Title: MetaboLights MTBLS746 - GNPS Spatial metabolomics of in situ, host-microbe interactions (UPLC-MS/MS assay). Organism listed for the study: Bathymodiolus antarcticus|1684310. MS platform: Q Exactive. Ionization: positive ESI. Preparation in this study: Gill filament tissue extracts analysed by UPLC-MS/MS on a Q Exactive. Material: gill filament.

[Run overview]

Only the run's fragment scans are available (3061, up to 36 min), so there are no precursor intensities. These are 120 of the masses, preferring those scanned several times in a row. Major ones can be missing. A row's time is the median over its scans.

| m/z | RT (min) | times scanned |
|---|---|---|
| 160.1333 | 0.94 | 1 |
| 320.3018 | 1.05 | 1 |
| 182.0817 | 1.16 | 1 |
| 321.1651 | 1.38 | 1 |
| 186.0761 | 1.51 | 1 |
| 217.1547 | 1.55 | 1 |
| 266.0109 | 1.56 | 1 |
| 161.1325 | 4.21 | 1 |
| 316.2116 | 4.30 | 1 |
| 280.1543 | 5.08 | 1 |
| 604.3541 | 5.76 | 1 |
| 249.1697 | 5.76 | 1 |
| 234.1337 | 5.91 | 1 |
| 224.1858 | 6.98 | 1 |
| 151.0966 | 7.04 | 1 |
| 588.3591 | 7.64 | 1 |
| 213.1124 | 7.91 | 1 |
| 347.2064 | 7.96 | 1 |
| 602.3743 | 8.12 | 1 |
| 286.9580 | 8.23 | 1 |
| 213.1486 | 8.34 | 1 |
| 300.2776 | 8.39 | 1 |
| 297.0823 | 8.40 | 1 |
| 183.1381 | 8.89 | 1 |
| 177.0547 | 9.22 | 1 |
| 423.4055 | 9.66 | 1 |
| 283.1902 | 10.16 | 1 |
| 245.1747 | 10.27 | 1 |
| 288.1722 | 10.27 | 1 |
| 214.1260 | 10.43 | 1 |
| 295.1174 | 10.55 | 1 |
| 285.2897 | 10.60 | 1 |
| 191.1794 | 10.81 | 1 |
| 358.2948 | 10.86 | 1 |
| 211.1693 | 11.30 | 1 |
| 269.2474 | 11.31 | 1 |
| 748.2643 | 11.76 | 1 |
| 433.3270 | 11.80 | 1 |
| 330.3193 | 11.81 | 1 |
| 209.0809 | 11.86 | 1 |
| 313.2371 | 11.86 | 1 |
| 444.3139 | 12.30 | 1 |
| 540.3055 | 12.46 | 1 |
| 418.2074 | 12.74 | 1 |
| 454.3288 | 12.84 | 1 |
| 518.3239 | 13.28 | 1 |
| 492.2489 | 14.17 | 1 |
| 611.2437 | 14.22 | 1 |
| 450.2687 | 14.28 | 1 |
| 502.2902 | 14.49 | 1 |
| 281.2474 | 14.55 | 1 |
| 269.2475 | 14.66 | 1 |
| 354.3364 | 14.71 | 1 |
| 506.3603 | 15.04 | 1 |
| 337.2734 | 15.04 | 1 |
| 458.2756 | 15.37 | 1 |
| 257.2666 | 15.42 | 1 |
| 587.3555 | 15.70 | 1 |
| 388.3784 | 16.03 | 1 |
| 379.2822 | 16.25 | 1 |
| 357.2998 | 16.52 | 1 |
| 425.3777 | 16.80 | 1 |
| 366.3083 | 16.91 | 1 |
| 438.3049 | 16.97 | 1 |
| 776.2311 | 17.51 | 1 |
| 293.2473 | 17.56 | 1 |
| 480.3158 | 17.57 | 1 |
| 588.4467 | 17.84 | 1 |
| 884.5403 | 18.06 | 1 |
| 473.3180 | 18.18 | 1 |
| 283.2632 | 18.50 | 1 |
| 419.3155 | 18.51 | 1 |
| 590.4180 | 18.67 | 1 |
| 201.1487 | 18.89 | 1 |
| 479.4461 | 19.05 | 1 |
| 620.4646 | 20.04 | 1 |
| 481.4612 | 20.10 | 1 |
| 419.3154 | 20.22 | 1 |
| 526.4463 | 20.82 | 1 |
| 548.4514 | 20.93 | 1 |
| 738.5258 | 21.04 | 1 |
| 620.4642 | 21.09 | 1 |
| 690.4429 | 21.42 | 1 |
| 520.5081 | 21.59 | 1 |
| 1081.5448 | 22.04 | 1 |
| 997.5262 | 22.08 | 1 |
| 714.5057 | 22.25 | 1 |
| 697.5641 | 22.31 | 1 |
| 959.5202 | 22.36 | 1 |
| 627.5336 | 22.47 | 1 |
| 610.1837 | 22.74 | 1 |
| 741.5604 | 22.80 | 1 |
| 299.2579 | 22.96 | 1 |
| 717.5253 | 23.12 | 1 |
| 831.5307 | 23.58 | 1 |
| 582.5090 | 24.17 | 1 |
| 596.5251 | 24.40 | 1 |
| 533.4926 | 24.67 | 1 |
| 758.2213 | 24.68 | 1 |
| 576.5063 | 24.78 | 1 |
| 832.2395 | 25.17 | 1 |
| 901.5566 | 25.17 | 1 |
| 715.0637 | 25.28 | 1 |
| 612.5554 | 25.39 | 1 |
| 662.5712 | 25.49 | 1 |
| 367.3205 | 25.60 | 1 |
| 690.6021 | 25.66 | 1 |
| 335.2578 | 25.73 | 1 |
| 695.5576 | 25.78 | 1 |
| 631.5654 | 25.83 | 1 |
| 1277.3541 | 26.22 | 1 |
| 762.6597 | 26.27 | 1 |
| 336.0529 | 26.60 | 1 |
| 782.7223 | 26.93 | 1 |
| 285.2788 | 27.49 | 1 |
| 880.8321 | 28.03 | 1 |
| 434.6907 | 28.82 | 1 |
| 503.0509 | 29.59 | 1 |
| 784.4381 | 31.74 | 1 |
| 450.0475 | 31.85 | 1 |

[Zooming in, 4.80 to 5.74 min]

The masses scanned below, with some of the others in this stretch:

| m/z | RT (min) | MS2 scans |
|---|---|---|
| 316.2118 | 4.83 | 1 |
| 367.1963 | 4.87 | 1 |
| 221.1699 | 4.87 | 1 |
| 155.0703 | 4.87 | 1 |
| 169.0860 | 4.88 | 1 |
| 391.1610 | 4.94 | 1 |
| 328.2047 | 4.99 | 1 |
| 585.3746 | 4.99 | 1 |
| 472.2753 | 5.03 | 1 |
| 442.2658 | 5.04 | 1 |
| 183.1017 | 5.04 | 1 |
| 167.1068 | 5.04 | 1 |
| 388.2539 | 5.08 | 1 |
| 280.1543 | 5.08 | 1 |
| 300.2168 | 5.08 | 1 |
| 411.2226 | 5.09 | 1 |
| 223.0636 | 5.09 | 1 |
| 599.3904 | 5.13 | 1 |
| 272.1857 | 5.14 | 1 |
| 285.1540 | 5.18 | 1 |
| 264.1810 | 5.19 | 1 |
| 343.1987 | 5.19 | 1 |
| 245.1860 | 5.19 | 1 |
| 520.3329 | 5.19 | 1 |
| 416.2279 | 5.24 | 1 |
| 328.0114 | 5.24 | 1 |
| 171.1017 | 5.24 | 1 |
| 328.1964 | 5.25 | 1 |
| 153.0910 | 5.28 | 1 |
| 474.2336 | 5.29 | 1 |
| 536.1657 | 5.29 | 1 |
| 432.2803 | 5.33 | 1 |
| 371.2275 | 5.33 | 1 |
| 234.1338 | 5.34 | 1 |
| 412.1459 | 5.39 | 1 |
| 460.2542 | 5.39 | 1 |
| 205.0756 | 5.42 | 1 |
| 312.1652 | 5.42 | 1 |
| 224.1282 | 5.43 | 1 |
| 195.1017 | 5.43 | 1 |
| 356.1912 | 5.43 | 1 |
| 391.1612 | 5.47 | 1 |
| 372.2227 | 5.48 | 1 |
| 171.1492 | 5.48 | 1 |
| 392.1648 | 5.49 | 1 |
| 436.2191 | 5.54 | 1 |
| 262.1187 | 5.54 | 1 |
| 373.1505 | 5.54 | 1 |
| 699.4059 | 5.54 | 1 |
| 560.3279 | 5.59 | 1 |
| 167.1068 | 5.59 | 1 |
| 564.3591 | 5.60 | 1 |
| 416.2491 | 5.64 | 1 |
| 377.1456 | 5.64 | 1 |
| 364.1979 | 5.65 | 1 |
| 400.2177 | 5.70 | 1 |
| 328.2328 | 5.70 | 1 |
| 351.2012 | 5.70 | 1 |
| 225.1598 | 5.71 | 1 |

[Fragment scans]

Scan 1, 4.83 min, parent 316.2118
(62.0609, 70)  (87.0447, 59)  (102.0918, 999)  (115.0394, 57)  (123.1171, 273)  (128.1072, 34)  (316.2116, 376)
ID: Likely formula C16H29NO5 ([M+H]+, ion C16H30NO5+). Class: Fatty Acyls.
Assigned peaks:
- m/z 316.2116 precursor
- m/z 123.1171 C9H15+
- m/z 115.0394 C5H7O3+
- m/z 102.0918 C5H12NO+
- m/z 87.0447 C4H7O2+
- m/z 62.0609 C2H8NO+
Ranked candidates for C16H29NO5 [M+H]+:
- 11% COC(=O)CCC(=O)OCCN1C(C)(C)CC(O)CC1(C)C
- 3% CC1(C)CC(OC(=O)CCCC(=O)O)CC(C)(C)N1CCO (in silico)
- 3% COC(=O)CCC(=O)OC1CC(C)(C)N(CCO)C(C)(C)C1 (in silico)
- 83% other

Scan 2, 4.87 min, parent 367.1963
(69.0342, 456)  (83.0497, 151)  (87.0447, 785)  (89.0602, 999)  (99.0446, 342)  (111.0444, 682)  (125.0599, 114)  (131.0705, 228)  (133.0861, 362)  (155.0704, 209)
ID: Likely formula C16H30O9 ([M+H]+, ion C16H31O9+).
Assigned peaks:
- m/z 155.0704 C8H11O3+
- m/z 133.0861 C6H13O3+
- m/z 131.0705 C6H11O3+
- m/z 125.0599 C7H9O2+
- m/z 111.0444 C6H7O2+
- m/z 99.0446 C5H7O2+
- m/z 89.0602 C4H9O2+
- m/z 87.0447 C4H7O2+
- m/z 83.0497 C5H7O+
- m/z 69.0342 C4H5O+
Ranked candidates for C16H30O9 [M+H]+:
- 40% OCCOCCOCCOC=COC=COCCOCCOCCO
- 6% OCCOCCOCCOC1COC2C(OCCOCCO)COC12 (in silico)
- 54% other

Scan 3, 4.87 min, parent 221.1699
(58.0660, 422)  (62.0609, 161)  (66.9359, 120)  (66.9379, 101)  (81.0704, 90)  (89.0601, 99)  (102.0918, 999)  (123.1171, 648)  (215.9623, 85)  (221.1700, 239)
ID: Fragments with one fitting formula: 102.0918 C5H12NO+.

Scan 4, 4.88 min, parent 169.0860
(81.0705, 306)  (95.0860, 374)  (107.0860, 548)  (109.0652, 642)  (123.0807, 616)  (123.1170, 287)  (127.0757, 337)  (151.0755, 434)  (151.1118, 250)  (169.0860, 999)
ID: The ion is C9H13O3+.
Assigned peaks:
- m/z 169.0860 precursor
- m/z 151.0755 C9H11O2+ (H2O lost)
- m/z 127.0757 C7H11O2+ (C2H2O lost)
- m/z 123.0807 C8H11O+ (CH2O2 lost)
- m/z 109.0652 C7H9O+ (C2H4O2 lost)
- m/z 107.0860 C8H11+ (CH2O3 lost)
- m/z 95.0860 C7H11+ (C2H2O3 lost)
- m/z 81.0705 C6H9+ (C3H4O3 lost)
Ranked candidates for C9H12O3 [M+H]+:
- 18% 3-methyl-2-(3-oxobutyl)-2H-furan-5-one, CC(=O)CCC1OC(=O)C=C1C
- 4% Epoxyoxophorone, CC1(C)CC(=O)C2OC2(C)C1=O
- 3% 2-(3-oxobutyl)cyclopentane-1,3-dione, CC(=O)CCC1C(=O)CCC1=O
- 3% CC(=O)CCC1=C(C)COC1=O (in silico)
- 72% other

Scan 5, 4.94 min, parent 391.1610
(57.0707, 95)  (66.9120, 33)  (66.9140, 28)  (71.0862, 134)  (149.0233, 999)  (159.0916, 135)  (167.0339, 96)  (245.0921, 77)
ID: Tentative formulas, best first: C18H23N4O6+ 0.52. If right, neutral C18H22N4O6, [M+H]+. Under C18H23N4O6+: assigned ions: 245.0921 C13H13N2O3+, 167.0339 C8H7O4+, 159.0916 C10H11N2+, 149.0233 C8H5O3+, 71.0862 C5H11+, 57.0707 C4H9+. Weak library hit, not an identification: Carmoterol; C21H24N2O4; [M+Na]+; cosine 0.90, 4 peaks.

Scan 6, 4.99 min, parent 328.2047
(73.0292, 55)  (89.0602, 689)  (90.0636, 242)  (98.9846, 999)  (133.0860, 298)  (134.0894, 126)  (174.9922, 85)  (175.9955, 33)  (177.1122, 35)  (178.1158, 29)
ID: Fragments with one fitting formula: 89.0602 C4H9O2+, 73.0292 C3H5O2+. Often a marker: 89.0602 (polyethylene glycol unit); isomers are possible.

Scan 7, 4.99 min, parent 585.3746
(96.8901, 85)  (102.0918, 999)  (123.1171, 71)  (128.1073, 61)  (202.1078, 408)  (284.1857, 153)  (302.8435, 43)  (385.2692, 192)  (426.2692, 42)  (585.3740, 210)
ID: Ion formula probably C30H53N2O9+.
Assigned peaks:
- m/z 585.3740 precursor
- m/z 284.1857 C15H26NO4+
- m/z 202.1078 C9H16NO4+
- m/z 128.1073 C7H14NO+
- m/z 123.1171 C9H15+
- m/z 102.0918 C5H12NO+
Ranked candidates for C30H52N2O9 [M+H]+:
- 10% CC1(C)CC(OC(=O)CCC(=O)OC2CC(C)(C)N(CCOC(=O)CCC(=O)O)C(C)(C)C2)CC(C)(C)N1CCO (in silico)
- 90% other

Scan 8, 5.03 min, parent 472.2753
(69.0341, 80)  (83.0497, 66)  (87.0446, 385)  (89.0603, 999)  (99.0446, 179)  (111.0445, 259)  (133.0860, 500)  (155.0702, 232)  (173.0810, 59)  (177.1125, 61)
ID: Likely formula C20H38O11 ([M+NH4]+, ion C20H42NO11+).
Assigned peaks:
- m/z 177.1125 C8H17O4+
- m/z 173.0810 C8H13O4+
- m/z 155.0702 C8H11O3+
- m/z 133.0860 C6H13O3+
- m/z 111.0445 C6H7O2+
- m/z 99.0446 C5H7O2+
- m/z 89.0603 C4H9O2+
- m/z 87.0446 C4H7O2+
- m/z 83.0497 C5H7O+
- m/z 69.0341 C4H5O+

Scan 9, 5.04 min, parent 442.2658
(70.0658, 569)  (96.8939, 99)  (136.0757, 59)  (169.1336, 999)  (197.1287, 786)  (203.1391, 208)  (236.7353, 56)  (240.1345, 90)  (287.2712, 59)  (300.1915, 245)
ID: Likely formula C20H35N5O6 ([M+H]+, ion C20H36N5O6+). Class: Polypeptides.
Assigned peaks:
- m/z 240.1345 C11H18N3O3+
- m/z 203.1391 C9H19N2O3+
- m/z 197.1287 C10H17N2O2+
- m/z 169.1336 C9H17N2O+
- m/z 136.0757 C8H10NO+
- m/z 70.0658 C4H8N+

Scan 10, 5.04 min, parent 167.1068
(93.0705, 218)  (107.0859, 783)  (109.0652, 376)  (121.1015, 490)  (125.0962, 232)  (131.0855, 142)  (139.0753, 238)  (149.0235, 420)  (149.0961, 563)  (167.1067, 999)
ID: The ion is C10H15O2+.
Assigned peaks:
- m/z 167.1067 precursor
- m/z 149.0961 C10H13O+ (H2O lost)
- m/z 139.0753 C8H11O2+ (C2H4 lost)
- m/z 131.0855 C10H11+ (2 H2O lost)
- m/z 125.0962 C8H13O+ (C2H2O lost)
- m/z 121.1015 C9H13+ (CH2O2 lost)
- m/z 109.0652 C7H9O+ (C3H6O lost)
- m/z 107.0859 C8H11+ (C2H4O2 lost)
- m/z 93.0705 C7H9+ (C3H6O2 lost)

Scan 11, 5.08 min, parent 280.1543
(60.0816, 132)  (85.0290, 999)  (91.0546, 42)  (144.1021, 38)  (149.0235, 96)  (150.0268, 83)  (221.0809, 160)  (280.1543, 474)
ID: [M]+, C15H22NO4, C[N+](C)(C)CC(CC(=O)O)OC(=O)Cc1ccccc1, Phenylacetyl-carnitine [level 2].
Assigned peaks:
- m/z 280.1543 precursor
- m/z 221.0809 C12H13O4+ (piece *CC(CC(=O)O)OC(=O)Cc1ccccc1)
- m/z 144.1021 C7H14NO2+
- m/z 91.0546 C7H7+ benzyl/tropylium
- m/z 85.0290 C4H5O2+ acylcarnitine marker
- m/z 60.0816 C3H10N+ protonated trimethylamine

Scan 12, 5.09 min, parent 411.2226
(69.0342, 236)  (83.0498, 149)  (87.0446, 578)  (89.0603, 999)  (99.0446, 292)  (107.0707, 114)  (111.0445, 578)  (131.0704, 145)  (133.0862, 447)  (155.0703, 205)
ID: Likely formula C18H34O10 ([M+H]+, ion C18H35O10+).
Assigned peaks:
- m/z 155.0703 C8H11O3+
- m/z 133.0862 C6H13O3+
- m/z 131.0704 C6H11O3+
- m/z 111.0445 C6H7O2+
- m/z 107.0707 C4H11O3+
- m/z 99.0446 C5H7O2+
- m/z 89.0603 C4H9O2+
- m/z 87.0446 C4H7O2+
- m/z 83.0498 C5H7O+
- m/z 69.0342 C4H5O+
Ranked candidates for C18H34O10 [M+H]+:
- 10% OCCOCCOCCOC1COC2C(OCCOCCOCCO)COC12 (in silico)
- 90% other

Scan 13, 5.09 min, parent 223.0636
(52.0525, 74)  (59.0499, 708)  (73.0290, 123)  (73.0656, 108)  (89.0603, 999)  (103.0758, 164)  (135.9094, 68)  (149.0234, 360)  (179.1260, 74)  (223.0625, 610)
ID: Fragments with one fitting formula: 103.0758 C5H11O2+, 89.0603 C4H9O2+, 73.0656 C4H9O+, 73.0290 C3H5O2+, 59.0499 C3H7O+. Often a marker: 89.0603 (polyethylene glycol unit); isomers are possible.

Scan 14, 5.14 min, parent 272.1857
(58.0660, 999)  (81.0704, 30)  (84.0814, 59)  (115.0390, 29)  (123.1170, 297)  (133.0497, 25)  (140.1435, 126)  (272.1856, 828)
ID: Likely formula C14H25NO4 ([M+H]+, ion C14H26NO4+). Class: Fatty Acyls.
Assigned peaks:
- m/z 272.1856 precursor
- m/z 140.1435 C9H18N+
- m/z 123.1170 C9H15+
- m/z 84.0814 C5H10N+
- m/z 58.0660 C3H8N+
Ranked candidates for C14H25NO4 [M+H]+:
- 25% COC(=O)CCC(=O)OC1CC(C)(C)NC(C)(C)C1
- 23% CC1(C)CC(OC(=O)CCCC(=O)O)CC(C)(C)N1
- 4% CC(CC(=O)OC1CC(C)(C)NC(C)(C)C1)C(=O)O
- 48% other

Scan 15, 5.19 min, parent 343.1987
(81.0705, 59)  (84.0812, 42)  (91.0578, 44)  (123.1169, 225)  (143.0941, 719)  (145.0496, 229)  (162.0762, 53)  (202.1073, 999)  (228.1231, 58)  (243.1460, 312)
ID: Fragments with one fitting formula: 123.1169 C9H15+, 81.0705 C6H9+.

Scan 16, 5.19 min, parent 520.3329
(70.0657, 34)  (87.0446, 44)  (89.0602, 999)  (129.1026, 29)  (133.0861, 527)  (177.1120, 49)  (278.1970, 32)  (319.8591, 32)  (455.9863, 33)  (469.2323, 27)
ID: undecaethylene glycol, OCCOCCOCCOCCOCCOCCOCCOCCOCCOCCOCCO; C22H46O12, [M+NH4]+. No standard was run. Class: Organooxygen compounds.
Assigned peaks:
- m/z 177.1120 C8H17O4+ (piece *CCOCCOCCOCCO)
- m/z 133.0861 C6H13O3+ (piece *CCOCCOCCO)
- m/z 89.0602 C4H9O2+ (piece *CCOCCO)
- m/z 87.0446 C4H7O2+
Ranked candidates for C22H46O12 [M+NH4]+:
- 94% undecaethylene glycol, OCCOCCOCCOCCOCCOCCOCCOCCOCCOCCOCCO
- 6% other

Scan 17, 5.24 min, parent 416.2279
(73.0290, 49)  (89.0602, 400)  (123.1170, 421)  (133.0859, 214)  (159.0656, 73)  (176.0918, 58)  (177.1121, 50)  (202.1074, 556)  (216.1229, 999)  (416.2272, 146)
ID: Likely formula C20H33NO8 ([M+H]+, ion C20H34NO8+).
Assigned peaks:
- m/z 416.2272 precursor
- m/z 216.1229 C10H18NO4+
- m/z 202.1074 C9H16NO4+
- m/z 177.1121 C8H17O4+
- m/z 176.0918 C7H14NO4+
- m/z 159.0656 C7H11O4+
- m/z 133.0859 C6H13O3+
- m/z 123.1170 C9H15+
- m/z 89.0602 C4H9O2+
- m/z 73.0290 C3H5O2+

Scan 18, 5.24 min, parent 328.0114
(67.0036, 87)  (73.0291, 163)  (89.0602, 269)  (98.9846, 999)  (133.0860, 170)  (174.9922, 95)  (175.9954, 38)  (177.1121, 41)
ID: Fragments with one fitting formula: 89.0602 C4H9O2+, 73.0291 C3H5O2+. Often a marker: 89.0602 (polyethylene glycol unit); isomers are possible.

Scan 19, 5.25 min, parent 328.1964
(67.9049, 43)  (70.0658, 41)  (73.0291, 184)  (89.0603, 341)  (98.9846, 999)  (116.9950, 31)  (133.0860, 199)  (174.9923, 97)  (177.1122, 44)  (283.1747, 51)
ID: The ion is C13H30NO8+. Much of the strong signal is not assigned to this ion.

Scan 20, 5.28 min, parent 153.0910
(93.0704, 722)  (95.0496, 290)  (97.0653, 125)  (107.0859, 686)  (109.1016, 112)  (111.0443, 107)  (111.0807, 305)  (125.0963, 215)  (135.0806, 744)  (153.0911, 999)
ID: The ion is C9H13O2+.
Assigned peaks:
- m/z 153.0911 precursor
- m/z 135.0806 C9H11O+ (H2O lost)
- m/z 125.0963 C8H13O+ (CO lost)
- m/z 111.0807 C7H11O+ (C2H2O lost)
- m/z 111.0443 C6H7O2+ (C3H6 lost)
- m/z 109.1016 C8H13+ (CO2 lost)
- m/z 107.0859 C8H11+ (CH2O2 lost)
- m/z 97.0653 C6H9O+ (C3H4O lost)
- m/z 95.0496 C6H7O+ (C3H6O lost)
- m/z 93.0704 C7H9+ (C2H4O2 lost)

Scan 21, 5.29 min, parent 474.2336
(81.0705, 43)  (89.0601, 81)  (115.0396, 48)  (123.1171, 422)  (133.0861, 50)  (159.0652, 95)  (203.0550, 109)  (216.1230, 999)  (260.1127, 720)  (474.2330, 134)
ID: Ion formula probably C22H36NO10+.
Assigned peaks:
- m/z 474.2330 precursor
- m/z 260.1127 C11H18NO6+
- m/z 216.1230 C10H18NO4+
- m/z 203.0550 C8H11O6+
- m/z 159.0652 C7H11O4+
- m/z 133.0861 C6H13O3+
- m/z 123.1171 C9H15+
- m/z 115.0396 C5H7O3+
- m/z 89.0601 C4H9O2+
- m/z 81.0705 C6H9+

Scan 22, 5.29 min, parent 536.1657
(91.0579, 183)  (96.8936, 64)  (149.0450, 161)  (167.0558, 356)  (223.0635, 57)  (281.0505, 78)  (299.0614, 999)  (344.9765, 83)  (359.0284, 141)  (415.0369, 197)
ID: Reads as siloxane background ion.

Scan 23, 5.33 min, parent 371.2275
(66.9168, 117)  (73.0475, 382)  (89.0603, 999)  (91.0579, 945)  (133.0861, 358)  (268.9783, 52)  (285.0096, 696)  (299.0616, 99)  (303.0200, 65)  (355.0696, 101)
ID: Reads as siloxane background ion.

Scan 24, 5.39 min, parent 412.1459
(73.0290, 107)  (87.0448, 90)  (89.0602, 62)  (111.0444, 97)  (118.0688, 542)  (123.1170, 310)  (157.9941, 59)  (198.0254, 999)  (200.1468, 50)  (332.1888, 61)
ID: Fragments with one fitting formula: 123.1170 C9H15+, 111.0444 C6H7O2+, 89.0602 C4H9O2+, 87.0448 C4H7O2+, 73.0290 C3H5O2+. Tentative formulas, best first: C19H27ClN3O3S+ 0.10.

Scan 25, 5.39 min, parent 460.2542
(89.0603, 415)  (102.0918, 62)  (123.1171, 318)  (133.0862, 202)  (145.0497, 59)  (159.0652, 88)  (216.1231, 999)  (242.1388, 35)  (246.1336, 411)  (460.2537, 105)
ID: Ion formula probably C22H38NO9+. A better scan would help confirm this.
Assigned peaks:
- m/z 460.2537 precursor
- m/z 246.1336 C11H20NO5+
- m/z 216.1231 C10H18NO4+
- m/z 159.0652 C7H11O4+
- m/z 145.0497 C6H9O4+
- m/z 133.0862 C6H13O3+
- m/z 123.1171 C9H15+
- m/z 102.0918 C5H12NO+
- m/z 89.0603 C4H9O2+

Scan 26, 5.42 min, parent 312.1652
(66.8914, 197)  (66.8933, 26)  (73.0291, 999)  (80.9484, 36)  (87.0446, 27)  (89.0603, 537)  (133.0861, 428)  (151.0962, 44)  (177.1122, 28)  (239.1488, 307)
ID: Likely formula C12H22O8 ([M+NH4]+, ion C12H26NO8+). Class: Carboxylic acids and derivatives.
Assigned peaks:
- m/z 239.1488 C10H23O6+ (C2H3NO2 lost)
- m/z 151.0962 C6H15O4+
- m/z 133.0861 C6H13O3+
- m/z 89.0603 C4H9O2+
- m/z 73.0291 C3H5O2+
Ranked candidates for C12H22O8 [M+NH4]+:
- 18% O=COCCOCCOCCOCCOCCOC=O (in silico)
- 82% other

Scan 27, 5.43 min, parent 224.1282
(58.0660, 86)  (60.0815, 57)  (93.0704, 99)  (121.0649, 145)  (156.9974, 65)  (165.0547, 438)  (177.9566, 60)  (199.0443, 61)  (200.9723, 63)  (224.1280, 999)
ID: The ion is C12H18NO3+.
Assigned peaks:
- m/z 224.1280 precursor
- m/z 165.0547 C9H9O3+ (C3H9N lost)
- m/z 121.0649 C8H9O+
- m/z 93.0704 C7H9+
- m/z 60.0815 C3H10N+
- m/z 58.0660 C3H8N+

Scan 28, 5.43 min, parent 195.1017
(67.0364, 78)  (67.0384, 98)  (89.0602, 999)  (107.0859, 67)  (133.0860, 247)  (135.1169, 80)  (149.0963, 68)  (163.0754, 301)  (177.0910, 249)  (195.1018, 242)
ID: The ion is C11H15O3+.
Assigned peaks:
- m/z 195.1018 precursor
- m/z 177.0910 C11H13O2+ (H2O lost)
- m/z 163.0754 C10H11O2+ (CH4O lost)
- m/z 149.0963 C10H13O+ (CH2O2 lost)
- m/z 107.0859 C8H11+ (C3H4O3 lost)

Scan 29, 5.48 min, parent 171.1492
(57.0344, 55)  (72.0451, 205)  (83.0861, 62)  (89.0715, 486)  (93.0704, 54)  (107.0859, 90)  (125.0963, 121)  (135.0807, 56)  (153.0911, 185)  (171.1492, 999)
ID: Likely formula C9H18N2O ([M+H]+, ion C9H19N2O+).
Assigned peaks:
- m/z 171.1492 precursor
- m/z 125.0963 C8H13O+ (CH6N2 lost)
- m/z 107.0859 C8H11+
- m/z 93.0704 C7H9+
- m/z 89.0715 C3H9N2O+ (C6H10 lost)
- m/z 83.0861 C6H11+ (C3H8N2O lost)
- m/z 72.0451 C3H6NO+ (C6H13N lost)
- m/z 57.0344 C3H5O+
Ranked candidates for C9H18N2O [M+H]+:
- 22% 3-Cyclohexyl-1,1-dimethylurea, CN(C)C(=O)NC1CCCCC1
- 78% other

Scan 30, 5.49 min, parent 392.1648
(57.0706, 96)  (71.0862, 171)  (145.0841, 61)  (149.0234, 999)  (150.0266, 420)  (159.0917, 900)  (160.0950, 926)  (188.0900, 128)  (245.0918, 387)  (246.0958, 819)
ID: Fragments with one fitting formula: 159.0917 C10H11N2+, 71.0862 C5H11+, 57.0706 C4H9+. Often a marker: 159.0917 (tryptophan immonium); isomers are possible.

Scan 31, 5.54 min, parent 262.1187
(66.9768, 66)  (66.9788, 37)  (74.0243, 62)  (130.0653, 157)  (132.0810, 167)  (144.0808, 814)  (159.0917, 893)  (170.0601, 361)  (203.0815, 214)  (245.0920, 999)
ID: [M+H]+ of Trp-gly (C13H15N3O3); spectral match. NC(Cc1c[nH]c2ccccc12)C(=O)NCC(=O)O. Compound class: Organic acids and derivatives > Carboxylic acids and derivatives.
Assigned peaks:
- m/z 245.0920 C13H13N2O3+ (NH3 lost)
- m/z 203.0815 C11H11N2O2+ (C2H5NO lost)
- m/z 170.0601 C11H8NO+ (C2H8N2O2 lost)
- m/z 159.0917 C10H11N2+ tryptophan immonium
- m/z 144.0808 C10H10N+
- m/z 132.0810 C9H10N+ (piece *Cc1c[nH]c2ccccc12)
- m/z 130.0653 C9H8N+ indolylmethyl (quinolinium)
- m/z 74.0243 C2H4NO2+

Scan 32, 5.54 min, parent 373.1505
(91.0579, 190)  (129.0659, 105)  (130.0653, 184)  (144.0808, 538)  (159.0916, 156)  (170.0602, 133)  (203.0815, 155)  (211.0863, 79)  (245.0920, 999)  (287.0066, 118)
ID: Ion formula probably C18H21N4O5+.
Assigned peaks:
- m/z 245.0920 C13H13N2O3+
- m/z 211.0863 C13H11N2O+
- m/z 203.0815 C11H11N2O2+
- m/z 170.0602 C11H8NO+
- m/z 159.0916 C10H11N2+
- m/z 144.0808 C10H10N+
- m/z 130.0653 C9H8N+
- m/z 129.0659 C5H9N2O2+

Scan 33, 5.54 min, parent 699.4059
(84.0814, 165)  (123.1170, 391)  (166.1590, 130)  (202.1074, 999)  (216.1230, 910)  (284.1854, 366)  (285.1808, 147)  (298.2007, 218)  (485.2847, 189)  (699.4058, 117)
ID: Fragments with one fitting formula: 166.1590 C11H20N+, 123.1170 C9H15+, 84.0814 C5H10N+. Often a marker: 84.0814 (lysine or pipecolate immonium); isomers are possible.

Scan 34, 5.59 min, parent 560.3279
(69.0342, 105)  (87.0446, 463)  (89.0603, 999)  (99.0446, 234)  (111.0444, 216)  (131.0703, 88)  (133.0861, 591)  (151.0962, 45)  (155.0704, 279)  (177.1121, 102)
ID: Likely formula C24H46O13 ([M+NH4]+, ion C24H50NO13+).
Assigned peaks:
- m/z 177.1121 C8H17O4+
- m/z 155.0704 C8H11O3+
- m/z 151.0962 C6H15O4+
- m/z 133.0861 C6H13O3+
- m/z 131.0703 C6H11O3+
- m/z 111.0444 C6H7O2+
- m/z 99.0446 C5H7O2+
- m/z 89.0603 C4H9O2+
- m/z 87.0446 C4H7O2+
- m/z 69.0342 C4H5O+

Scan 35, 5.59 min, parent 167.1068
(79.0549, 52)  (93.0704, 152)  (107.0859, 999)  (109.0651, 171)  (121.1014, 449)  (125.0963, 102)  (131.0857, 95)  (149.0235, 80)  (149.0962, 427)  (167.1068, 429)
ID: The ion is C10H15O2+.
Assigned peaks:
- m/z 167.1068 precursor
- m/z 149.0962 C10H13O+ (H2O lost)
- m/z 131.0857 C10H11+ (2 H2O lost)
- m/z 125.0963 C8H13O+ (C2H2O lost)
- m/z 121.1014 C9H13+ (CH2O2 lost)
- m/z 109.0651 C7H9O+ (C3H6O lost)
- m/z 107.0859 C8H11+ (C2H4O2 lost)
- m/z 93.0704 C7H9+ (C3H6O2 lost)
- m/z 79.0549 C6H7+ (C4H8O2 lost)

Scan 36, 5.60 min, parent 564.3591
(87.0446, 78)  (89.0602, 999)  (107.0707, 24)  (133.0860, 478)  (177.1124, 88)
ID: dodecaethylene glycol, OCCOCCOCCOCCOCCOCCOCCOCCOCCOCCOCCOCCO; C24H50O13, [M+NH4]+. No standard was run. Class: Organooxygen compounds.
Assigned peaks:
- m/z 177.1124 C8H17O4+ (piece *CCOCCOCCOCCO)
- m/z 133.0860 C6H13O3+ (piece *CCOCCOCCO)
- m/z 89.0602 C4H9O2+ (piece *CCOCCO)
- m/z 87.0446 C4H7O2+
Ranked candidates for C24H50O13 [M+NH4]+:
- 97% dodecaethylene glycol, OCCOCCOCCOCCOCCOCCOCCOCCOCCOCCOCCOCCO
- 3% other

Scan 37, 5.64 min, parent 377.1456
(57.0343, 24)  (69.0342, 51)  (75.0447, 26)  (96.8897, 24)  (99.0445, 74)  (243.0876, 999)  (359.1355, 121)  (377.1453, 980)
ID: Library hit: Riboflavin; C17H20N4O6; [M+H]+; Cc1cc2nc3c(=O)[nH]c(=O)nc-3n(CC(O)C(O)C(O)CO)c2cc1C. Compound class: Pteridines and derivatives.
Assigned peaks:
- m/z 377.1453 precursor
- m/z 359.1355 C17H19N4O5+ (H2O lost)
- m/z 99.0445 C5H7O2+
- m/z 75.0447 C3H7O2+
- m/z 69.0342 C4H5O+
- m/z 57.0343 C3H5O+

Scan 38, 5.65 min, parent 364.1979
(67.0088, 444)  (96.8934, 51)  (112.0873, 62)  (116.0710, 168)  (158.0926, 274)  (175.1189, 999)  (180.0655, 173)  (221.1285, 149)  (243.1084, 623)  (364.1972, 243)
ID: Ion formula probably C17H26N5O4+.
Assigned peaks:
- m/z 364.1972 precursor
- m/z 221.1285 C12H17N2O2+
- m/z 180.0655 C9H10NO3+
- m/z 175.1189 C6H15N4O2+
- m/z 158.0926 C6H12N3O2+
- m/z 116.0710 C5H10NO2+
- m/z 112.0873 C5H10N3+
Ranked candidates for C17H25N5O4 [M+H]+:
- 29% CC(=O)NC(Cc1ccccc1)C(=O)NC(CCCN=C(N)N)C(=O)O
- 6% CCC(C(N)=O)(C(=O)NC(CCCNC(=N)N)C(=O)O)c1ccccc1 (in silico)
- 65% other

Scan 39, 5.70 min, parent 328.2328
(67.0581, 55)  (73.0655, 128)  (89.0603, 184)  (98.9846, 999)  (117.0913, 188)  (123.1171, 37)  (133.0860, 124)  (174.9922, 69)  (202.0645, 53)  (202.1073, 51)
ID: The ion is C14H34NO7+. Much of the strong signal is not assigned to this ion.

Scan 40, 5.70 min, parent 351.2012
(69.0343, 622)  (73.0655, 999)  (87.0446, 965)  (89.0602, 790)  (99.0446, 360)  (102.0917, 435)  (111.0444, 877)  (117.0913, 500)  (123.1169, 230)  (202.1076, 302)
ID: Likely formula C16H30O8 ([M+H]+, ion C16H31O8+).
Assigned peaks:
- m/z 123.1169 C9H15+
- m/z 117.0913 C6H13O2+
- m/z 111.0444 C6H7O2+
- m/z 99.0446 C5H7O2+
- m/z 89.0602 C4H9O2+
- m/z 87.0446 C4H7O2+
- m/z 73.0655 C4H9O+
- m/z 69.0343 C4H5O+
Ranked candidates for C16H30O8 [M+H]+:
- 9% OCCOCCOCCOCC#CCOCCOCCOCCO
- 6% C#COCCOCCOCCOCCOCCOCCOCCO
- 85% other

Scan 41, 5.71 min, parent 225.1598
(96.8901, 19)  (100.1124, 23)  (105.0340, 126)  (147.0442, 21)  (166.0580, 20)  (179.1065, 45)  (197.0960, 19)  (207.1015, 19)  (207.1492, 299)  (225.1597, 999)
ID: Ion formula probably C12H21N2O2+.
Assigned peaks:
- m/z 225.1597 precursor
- m/z 207.1492 C12H19N2O+ (H2O lost)
- m/z 179.1065 C11H15O2+ (CH6N2 lost)
- m/z 105.0340 C7H5O+
- m/z 100.1124 C6H14N+

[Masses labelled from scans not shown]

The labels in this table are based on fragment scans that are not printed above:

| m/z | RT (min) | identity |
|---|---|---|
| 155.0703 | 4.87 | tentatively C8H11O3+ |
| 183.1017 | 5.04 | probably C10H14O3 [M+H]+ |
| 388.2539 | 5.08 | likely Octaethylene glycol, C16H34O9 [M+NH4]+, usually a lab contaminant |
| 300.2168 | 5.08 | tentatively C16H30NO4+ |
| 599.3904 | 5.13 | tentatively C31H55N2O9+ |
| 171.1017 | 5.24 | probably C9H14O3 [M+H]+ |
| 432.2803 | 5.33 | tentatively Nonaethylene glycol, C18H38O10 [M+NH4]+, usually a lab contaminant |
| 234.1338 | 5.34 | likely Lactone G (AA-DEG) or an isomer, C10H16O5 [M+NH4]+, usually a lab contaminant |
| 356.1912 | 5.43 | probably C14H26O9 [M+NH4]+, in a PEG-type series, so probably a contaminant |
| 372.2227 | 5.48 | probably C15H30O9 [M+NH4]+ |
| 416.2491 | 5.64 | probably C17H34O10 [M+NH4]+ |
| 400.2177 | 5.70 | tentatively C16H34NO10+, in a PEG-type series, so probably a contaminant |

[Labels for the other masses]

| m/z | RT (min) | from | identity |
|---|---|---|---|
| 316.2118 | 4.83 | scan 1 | probably C16H29NO5 [M+H]+ |
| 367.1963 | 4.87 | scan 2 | probably C16H30O9 [M+H]+ |
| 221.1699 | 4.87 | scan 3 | unknown |
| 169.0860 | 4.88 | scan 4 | C9H13O3+ |
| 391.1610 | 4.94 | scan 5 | unknown |
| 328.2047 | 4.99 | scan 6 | unknown |
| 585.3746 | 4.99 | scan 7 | tentatively C30H53N2O9+ |
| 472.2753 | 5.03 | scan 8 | probably C20H38O11 [M+NH4]+ |
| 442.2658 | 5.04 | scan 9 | probably C20H35N5O6 [M+H]+ |
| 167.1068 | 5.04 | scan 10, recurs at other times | C10H15O2+ (perhaps background, or a peak's tail) |
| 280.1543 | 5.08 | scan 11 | putatively Phenylacetyl-carnitine, C15H22NO4 [M]+ |
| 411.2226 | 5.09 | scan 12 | probably C18H34O10 [M+H]+ |
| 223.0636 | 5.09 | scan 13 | unknown |
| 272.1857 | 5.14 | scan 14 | probably C14H25NO4 [M+H]+ |
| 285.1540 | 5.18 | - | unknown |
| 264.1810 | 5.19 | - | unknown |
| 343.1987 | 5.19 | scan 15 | unknown |
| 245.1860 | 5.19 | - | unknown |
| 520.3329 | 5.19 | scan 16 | undecaethylene glycol, C22H46O12 [M+NH4]+, usually a lab contaminant |
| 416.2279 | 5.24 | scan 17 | probably C20H33NO8 [M+H]+ |
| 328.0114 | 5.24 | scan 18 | unknown |
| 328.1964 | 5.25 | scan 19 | probably C13H30NO8+ (the spectrum may be mixed) |
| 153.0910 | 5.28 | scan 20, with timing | probably [M+H-H2O]+ of the molecule that gives 171.1017 (C9H14O3) |
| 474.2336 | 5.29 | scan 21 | tentatively C22H36NO10+ |
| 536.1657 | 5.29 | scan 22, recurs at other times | probably a siloxane background ion (perhaps background, or a peak's tail) |
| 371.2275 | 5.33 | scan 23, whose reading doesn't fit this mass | unknown |
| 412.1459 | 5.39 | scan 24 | unknown |
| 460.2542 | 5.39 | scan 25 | tentatively C22H38NO9+ |
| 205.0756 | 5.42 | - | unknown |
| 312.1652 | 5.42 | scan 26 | probably C12H22O8 [M+NH4]+, in a PEG-type series, so probably a contaminant |
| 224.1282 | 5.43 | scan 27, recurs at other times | C12H18NO3+ (perhaps background, or a peak's tail) |
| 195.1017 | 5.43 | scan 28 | C11H15O3+ |
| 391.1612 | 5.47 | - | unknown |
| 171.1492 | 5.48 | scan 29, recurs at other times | probably C9H18N2O [M+H]+ (perhaps background, or a peak's tail) |
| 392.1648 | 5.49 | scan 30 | unknown |
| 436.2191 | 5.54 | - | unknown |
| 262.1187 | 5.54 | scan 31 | putatively Trp-gly, C13H15N3O3 [M+H]+ |
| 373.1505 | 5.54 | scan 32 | tentatively C18H21N4O5+ |
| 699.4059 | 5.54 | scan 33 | unknown |
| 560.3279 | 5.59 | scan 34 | probably C24H46O13 [M+NH4]+ |
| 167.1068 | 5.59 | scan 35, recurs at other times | C10H15O2+ (perhaps background, or a peak's tail) |
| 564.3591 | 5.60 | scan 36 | dodecaethylene glycol, C24H50O13 [M+NH4]+, usually a lab contaminant |
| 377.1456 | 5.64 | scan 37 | putatively Riboflavin, C17H20N4O6 [M+H]+ |
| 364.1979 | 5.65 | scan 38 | tentatively C17H26N5O4+ |
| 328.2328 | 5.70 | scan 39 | probably C14H34NO7+ (the spectrum may be mixed) |
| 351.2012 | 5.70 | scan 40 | probably C16H30O8 [M+H]+ |
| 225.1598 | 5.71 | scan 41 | tentatively C12H21N2O2+ |

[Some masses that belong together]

- At 5.24 min, 2 masses probably come from one molecule, C9H14O3: 171.1017 [M+H]+ and 153.0910 [M+H-H2O]+.